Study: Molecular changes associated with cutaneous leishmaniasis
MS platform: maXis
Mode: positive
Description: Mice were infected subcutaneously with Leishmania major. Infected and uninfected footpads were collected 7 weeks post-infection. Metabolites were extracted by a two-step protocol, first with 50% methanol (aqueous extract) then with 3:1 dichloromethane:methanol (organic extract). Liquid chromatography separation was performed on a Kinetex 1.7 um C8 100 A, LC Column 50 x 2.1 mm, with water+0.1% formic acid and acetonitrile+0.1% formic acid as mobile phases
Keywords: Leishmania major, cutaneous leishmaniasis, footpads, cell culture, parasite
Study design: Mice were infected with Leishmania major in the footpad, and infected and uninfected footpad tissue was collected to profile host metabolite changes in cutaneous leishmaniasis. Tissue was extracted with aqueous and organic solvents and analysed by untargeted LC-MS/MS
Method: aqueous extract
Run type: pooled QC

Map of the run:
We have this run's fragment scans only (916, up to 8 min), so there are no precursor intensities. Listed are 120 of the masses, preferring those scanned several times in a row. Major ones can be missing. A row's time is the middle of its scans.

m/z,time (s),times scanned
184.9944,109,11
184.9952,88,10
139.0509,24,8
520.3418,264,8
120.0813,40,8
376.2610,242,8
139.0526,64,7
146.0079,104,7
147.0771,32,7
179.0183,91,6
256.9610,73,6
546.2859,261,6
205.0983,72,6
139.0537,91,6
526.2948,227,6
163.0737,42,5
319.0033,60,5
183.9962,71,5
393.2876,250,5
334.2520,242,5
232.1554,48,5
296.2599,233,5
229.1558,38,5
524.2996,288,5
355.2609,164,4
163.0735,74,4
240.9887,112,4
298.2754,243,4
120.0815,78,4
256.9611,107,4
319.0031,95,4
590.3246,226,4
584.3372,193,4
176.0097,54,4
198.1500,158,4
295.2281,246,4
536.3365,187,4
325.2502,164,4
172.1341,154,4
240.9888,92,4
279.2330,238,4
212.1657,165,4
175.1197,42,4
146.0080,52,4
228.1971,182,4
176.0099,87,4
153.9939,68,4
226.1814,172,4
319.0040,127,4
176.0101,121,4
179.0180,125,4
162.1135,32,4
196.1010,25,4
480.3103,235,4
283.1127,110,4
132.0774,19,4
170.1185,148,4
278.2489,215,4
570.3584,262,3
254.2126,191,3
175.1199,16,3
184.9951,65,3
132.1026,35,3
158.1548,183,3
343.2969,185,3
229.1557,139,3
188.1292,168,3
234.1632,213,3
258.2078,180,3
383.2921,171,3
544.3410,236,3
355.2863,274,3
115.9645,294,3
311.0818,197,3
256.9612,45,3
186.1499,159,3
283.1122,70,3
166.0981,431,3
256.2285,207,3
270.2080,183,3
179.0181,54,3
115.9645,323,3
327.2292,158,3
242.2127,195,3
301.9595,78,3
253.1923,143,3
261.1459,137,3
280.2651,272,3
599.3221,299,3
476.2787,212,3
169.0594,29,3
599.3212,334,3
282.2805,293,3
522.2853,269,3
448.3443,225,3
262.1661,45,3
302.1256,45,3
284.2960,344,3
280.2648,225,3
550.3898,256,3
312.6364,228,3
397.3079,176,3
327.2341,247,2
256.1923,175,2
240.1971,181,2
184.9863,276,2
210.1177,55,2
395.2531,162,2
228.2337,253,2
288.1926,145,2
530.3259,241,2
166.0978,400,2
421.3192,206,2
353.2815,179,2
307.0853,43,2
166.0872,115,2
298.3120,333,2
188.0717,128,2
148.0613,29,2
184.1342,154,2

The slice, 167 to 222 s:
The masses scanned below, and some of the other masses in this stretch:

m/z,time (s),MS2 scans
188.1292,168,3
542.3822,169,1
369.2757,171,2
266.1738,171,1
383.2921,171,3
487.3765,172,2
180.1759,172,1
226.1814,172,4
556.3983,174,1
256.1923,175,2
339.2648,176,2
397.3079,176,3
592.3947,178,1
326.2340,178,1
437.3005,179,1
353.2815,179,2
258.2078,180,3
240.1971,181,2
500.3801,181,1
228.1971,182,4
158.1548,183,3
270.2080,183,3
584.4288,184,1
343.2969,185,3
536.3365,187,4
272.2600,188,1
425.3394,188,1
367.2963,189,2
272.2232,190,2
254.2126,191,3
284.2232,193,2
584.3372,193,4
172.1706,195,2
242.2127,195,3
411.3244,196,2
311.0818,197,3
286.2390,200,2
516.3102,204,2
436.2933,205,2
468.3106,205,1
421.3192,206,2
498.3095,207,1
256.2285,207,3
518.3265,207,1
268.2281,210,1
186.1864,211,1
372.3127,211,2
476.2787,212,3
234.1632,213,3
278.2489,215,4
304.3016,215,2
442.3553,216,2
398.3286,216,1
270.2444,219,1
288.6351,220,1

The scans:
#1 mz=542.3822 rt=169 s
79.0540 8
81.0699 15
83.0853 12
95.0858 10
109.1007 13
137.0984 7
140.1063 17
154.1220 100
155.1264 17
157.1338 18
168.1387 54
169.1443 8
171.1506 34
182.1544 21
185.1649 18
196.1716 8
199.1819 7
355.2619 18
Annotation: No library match. No confident formula. Fragments with one fitting formula: 168.1387 C10H18NO+, 157.1338 C8H17N2O+, 109.1007 C8H13+, 95.0858 C7H11+, 83.0853 C6H11+, 81.0699 C6H9+, 79.0540 C6H7+.

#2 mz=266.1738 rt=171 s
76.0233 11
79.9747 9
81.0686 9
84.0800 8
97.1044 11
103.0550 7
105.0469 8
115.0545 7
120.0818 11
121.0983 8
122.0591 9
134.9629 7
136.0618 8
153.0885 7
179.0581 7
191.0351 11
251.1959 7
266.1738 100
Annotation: Ion formula C13H25NNaO3+; adduct and structure open. This ion alone may not settle the call.

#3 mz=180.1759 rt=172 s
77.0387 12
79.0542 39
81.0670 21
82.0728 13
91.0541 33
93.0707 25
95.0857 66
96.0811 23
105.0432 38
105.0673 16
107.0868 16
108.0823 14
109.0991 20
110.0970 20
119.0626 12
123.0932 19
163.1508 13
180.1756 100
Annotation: C12H22N+; most likely C12H21N as [M+H]+. No structure assigned.

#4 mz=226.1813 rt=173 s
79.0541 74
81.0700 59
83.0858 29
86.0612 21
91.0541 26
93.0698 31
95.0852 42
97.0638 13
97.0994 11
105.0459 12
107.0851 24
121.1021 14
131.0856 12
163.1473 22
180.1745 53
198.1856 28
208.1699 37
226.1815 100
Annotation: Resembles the [M+H-H2O]+ spectrum of Brassylic acid (O=C(O)CCCCCCCCCCCC(=O)O, m/z 227.1642); the precursor differs by +HN -O. That gives C13H24NO2+. The link is tentative.
Peak formulas, by exact mass:
  79.0541 = C6H7+
  81.0700 = C6H9+
  83.0858 = C6H11+
  91.0541 = C7H7+
  93.0698 = C7H9+
  95.0852 = C7H11+
  97.0638 = C6H9O+
  107.0851 = C8H11+
  121.1021 = C9H13+
  131.0856 = C10H11+
  163.1473 = C12H19+ (loss of CH5NO2)
  180.1745 = C12H22N+ (loss of CH2O2)
  208.1699 = C13H22NO+ (loss of H2O)
  226.1815 = precursor

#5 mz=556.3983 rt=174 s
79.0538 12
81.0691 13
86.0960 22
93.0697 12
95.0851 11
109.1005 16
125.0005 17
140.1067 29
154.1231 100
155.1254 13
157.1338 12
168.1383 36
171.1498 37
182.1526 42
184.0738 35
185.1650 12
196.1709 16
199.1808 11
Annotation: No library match. No confident formula. Fragments with one fitting formula: 171.1498 C9H19N2O+, 168.1383 C10H18NO+, 157.1338 C8H17N2O+, 154.1231 C9H16NO+, 140.1067 C8H14NO+, 95.0851 C7H11+, 93.0697 C7H9+, 86.0960 C5H12N+, 79.0538 C6H7+.

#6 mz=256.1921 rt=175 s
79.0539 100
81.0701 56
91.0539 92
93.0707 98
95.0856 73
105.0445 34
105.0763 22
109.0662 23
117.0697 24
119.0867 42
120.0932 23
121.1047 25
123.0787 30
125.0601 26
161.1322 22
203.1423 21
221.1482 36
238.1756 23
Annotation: Ion formula C14H26NO3+; adduct and structure open.
Peak formulas, by exact mass:
  79.0539 = C6H7+
  81.0701 = C6H9+
  91.0539 = C7H7+
  93.0707 = C7H9+
  95.0856 = C7H11+
  117.0697 = C9H9+
  120.0932 = C9H12+•
  125.0601 = C7H9O2+
  161.1322 = C12H17+
  203.1423 = C14H19O+ (loss of 2 H2O + NH3)

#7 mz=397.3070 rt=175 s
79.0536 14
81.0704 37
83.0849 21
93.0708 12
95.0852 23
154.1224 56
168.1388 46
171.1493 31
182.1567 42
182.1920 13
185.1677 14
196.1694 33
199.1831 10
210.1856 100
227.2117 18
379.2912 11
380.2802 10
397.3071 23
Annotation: Ion formula C22H41N2O4+; adduct and structure open.
Peak formulas, by exact mass:
  79.0536 = C6H7+
  81.0704 = C6H9+
  83.0849 = C6H11+
  93.0708 = C7H9+
  95.0852 = C7H11+
  154.1224 = C9H16NO+
  168.1388 = C10H18NO+
  171.1493 = C9H19N2O+
  196.1694 = C12H22NO+
  210.1856 = C13H24NO+
  227.2117 = C13H27N2O+
  380.2802 = C22H38NO4+ (loss of NH3)
  397.3071 = precursor

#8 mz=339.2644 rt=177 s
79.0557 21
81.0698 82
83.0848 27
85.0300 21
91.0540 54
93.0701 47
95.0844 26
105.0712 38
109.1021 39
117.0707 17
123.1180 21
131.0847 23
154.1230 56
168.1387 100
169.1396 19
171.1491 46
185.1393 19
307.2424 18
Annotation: Ion formula probably C19H35N2O3+. A better scan would help confirm this.
Peak formulas, by exact mass:
  81.0698 = C6H9+
  83.0848 = C6H11+
  91.0540 = C7H7+
  93.0701 = C7H9+
  109.1021 = C8H13+
  117.0707 = C9H9+
  131.0847 = C10H11+
  154.1230 = C9H16NO+
  168.1387 = C10H18NO+
  171.1491 = C9H19N2O+

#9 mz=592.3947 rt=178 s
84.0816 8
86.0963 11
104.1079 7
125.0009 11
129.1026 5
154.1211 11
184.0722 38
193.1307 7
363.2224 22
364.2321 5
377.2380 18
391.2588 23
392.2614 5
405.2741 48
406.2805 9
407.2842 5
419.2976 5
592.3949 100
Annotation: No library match. No confident formula. Fragments with one fitting formula: 129.1026 C6H13N2O+, 86.0963 C5H12N+.

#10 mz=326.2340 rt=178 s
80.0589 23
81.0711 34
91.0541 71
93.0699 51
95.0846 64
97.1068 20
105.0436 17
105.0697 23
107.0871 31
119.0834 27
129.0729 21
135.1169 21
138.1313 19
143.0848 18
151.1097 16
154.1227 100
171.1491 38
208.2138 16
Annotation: Ion formula C18H32NO4+; adduct and structure open.

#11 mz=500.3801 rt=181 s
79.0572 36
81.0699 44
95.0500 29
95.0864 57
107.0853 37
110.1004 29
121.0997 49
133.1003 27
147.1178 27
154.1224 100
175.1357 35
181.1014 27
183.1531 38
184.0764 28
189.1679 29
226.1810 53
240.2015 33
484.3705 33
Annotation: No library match. No confident formula. Fragments with one fitting formula: 154.1224 C9H16NO+, 107.0853 C8H11+, 81.0699 C6H9+.

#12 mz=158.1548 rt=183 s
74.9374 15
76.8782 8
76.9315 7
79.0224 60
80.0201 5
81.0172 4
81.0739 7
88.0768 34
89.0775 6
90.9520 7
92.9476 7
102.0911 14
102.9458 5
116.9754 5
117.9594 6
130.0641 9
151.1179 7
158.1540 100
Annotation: C9H20NO+; most likely C9H19NO as [M+H]+. No structure assigned.

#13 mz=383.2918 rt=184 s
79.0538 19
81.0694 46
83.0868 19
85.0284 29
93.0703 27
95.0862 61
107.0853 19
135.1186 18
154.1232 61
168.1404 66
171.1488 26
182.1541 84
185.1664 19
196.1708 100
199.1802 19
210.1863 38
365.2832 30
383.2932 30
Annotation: Ion formula C21H39N2O4+; adduct and structure open.
Peak formulas, by exact mass:
  79.0538 = C6H7+
  81.0694 = C6H9+
  85.0284 = C4H5O2+
  93.0703 = C7H9+
  95.0862 = C7H11+
  107.0853 = C8H11+
  154.1232 = C9H16NO+
  171.1488 = C9H19N2O+
  182.1541 = C11H20NO+
  199.1802 = C11H23N2O+
  383.2932 = precursor

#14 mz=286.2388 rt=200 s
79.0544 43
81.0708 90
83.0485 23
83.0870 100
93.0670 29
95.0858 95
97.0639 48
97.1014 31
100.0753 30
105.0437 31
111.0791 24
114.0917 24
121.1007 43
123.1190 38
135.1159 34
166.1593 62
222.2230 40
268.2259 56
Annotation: C16H32NO3+; most likely C16H31NO3 as [M+H]+. No structure assigned.

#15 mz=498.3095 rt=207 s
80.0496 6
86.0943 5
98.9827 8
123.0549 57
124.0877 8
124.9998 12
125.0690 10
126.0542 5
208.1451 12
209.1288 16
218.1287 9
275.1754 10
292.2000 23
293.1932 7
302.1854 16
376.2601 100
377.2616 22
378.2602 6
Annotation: Ion formula probably C26H44NO8+. This spectrum alone may not be enough to confirm it. Much of the strong signal is not assigned to this ion.

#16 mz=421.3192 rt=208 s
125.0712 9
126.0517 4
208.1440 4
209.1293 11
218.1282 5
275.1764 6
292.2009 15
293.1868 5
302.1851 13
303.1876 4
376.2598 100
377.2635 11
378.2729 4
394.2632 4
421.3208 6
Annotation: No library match. Ranked ion formulas (unconfirmed): C23H41N4O3+ 0.39. Precursor loses C2H7N to 376.2598. Fragments with one fitting formula: 125.0712 C6H9N2O+.

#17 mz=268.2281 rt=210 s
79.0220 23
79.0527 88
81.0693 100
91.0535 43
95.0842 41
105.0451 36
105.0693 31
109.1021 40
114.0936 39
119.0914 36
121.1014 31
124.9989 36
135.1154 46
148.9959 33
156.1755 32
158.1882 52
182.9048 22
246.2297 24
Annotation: Ion formula C16H30NO2+; adduct and structure open. Much of the strong signal is not assigned to this ion.

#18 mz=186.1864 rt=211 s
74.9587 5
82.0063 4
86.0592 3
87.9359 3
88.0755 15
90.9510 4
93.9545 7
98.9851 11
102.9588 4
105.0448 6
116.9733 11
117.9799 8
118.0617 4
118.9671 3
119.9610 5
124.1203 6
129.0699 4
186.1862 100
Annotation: Ion formula probably C11H24NO+.

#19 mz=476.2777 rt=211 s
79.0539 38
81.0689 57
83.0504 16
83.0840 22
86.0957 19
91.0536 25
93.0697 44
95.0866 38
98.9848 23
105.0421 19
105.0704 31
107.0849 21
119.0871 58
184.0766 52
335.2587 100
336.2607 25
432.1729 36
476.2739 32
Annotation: Ion formula C23H43NO7P+; adduct and structure open. Likely class: Glycerophospholipids. A better scan would help confirm this.
Peak formulas, by exact mass:
  79.0539 = C6H7+
  81.0689 = C6H9+
  86.0957 = C5H12N+
  91.0536 = C7H7+
  93.0697 = C7H9+
  98.9848 = H4O4P+
  105.0704 = C8H9+
  107.0849 = C8H11+
  184.0766 = C12H10NO+
  335.2587 = C21H35O3+
  476.2739 = precursor

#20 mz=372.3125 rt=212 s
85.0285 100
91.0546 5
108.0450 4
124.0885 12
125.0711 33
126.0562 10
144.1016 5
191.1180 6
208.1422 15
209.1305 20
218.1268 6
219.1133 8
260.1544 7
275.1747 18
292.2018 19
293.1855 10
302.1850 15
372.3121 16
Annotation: Ion formula C21H42NO4+; adduct and structure open.

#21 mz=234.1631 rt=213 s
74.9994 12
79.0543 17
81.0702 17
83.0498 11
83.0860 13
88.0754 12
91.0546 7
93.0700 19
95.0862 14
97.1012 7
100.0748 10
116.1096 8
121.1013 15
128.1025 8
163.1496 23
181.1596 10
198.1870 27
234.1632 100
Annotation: Ion formula probably C12H25ClNO+. A better scan would help confirm this.

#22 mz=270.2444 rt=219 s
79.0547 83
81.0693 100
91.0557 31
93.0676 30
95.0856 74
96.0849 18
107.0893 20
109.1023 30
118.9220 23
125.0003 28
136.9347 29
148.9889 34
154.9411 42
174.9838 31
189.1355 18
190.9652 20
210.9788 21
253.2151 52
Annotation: Ion formula C16H32NO2+; adduct and structure open. Much of the strong signal is not assigned to this ion.

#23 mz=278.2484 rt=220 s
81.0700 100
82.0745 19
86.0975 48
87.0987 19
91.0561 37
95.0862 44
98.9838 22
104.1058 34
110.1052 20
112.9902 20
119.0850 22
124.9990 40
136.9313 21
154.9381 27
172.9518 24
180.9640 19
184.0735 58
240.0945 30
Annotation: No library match. No confident formula. Fragments with one fitting formula: 119.0850 C9H11+, 95.0862 C7H11+, 81.0700 C6H9+.

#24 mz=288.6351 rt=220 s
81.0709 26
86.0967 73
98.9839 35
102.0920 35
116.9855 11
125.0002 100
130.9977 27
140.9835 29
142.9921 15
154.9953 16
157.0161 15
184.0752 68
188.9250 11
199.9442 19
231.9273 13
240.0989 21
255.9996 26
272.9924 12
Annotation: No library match. No confident formula. Fragments with one fitting formula: 86.0967 C5H12N+.

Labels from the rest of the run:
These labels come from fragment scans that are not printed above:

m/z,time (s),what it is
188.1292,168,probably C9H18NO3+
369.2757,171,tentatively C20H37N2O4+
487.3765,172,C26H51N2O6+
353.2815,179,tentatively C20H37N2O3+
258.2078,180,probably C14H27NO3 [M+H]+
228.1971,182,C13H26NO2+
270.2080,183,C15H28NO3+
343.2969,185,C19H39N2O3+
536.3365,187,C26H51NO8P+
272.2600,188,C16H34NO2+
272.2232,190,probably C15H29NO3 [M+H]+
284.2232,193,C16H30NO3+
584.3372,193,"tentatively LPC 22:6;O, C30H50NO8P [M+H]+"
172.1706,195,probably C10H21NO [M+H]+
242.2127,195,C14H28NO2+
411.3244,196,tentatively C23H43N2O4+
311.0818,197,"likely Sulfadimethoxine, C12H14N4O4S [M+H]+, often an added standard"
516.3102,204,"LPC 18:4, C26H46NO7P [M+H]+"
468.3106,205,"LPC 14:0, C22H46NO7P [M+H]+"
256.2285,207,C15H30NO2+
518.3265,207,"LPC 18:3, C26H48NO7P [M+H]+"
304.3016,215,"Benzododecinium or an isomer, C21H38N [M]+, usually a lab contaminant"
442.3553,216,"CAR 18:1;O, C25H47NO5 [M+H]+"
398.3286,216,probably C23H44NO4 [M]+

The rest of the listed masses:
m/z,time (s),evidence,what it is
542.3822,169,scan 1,no label
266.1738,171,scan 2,probably C13H25NNaO3+
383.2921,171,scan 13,C21H39N2O4+
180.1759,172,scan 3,probably C12H21N [M+H]+
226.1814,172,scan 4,C13H24NO2+
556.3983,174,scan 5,no label
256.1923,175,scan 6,C14H26NO3+
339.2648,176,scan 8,tentatively C19H35N2O3+
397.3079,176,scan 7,C22H41N2O4+
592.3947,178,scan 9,no label
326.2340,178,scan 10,probably C18H32NO4+
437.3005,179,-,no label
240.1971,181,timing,probably [M+H-H2O]+ of the molecule that gives 258.2078 (C14H27NO3)
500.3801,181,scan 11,no label
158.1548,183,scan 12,probably C9H19NO [M+H]+
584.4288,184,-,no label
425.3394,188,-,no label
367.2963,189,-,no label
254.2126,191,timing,probably [M+H-H2O]+ of the molecule that gives 272.2232 (C15H29NO3)
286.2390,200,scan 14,probably C16H31NO3 [M+H]+
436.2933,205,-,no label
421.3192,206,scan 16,no label
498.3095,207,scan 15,tentatively C26H44NO8+ (the spectrum may be mixed)
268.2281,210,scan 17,probably C16H30NO2+ (the spectrum may be mixed)
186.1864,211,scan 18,tentatively C11H24NO+
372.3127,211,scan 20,probably C21H42NO4+
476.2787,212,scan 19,probably C23H43NO7P+
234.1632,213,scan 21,tentatively C12H25ClNO+
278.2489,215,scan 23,no label
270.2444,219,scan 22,probably C16H32NO2+ (the spectrum may be mixed)
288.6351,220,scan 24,no label

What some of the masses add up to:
- At 180 s, 2 masses probably come from one molecule, C14H27NO3: 258.2078 [M+H]+ and 240.1971 [M+H-H2O]+.
- At 190 s, 2 masses probably come from one molecule, C15H29NO3: 272.2232 [M+H]+ and 254.2126 [M+H-H2O]+.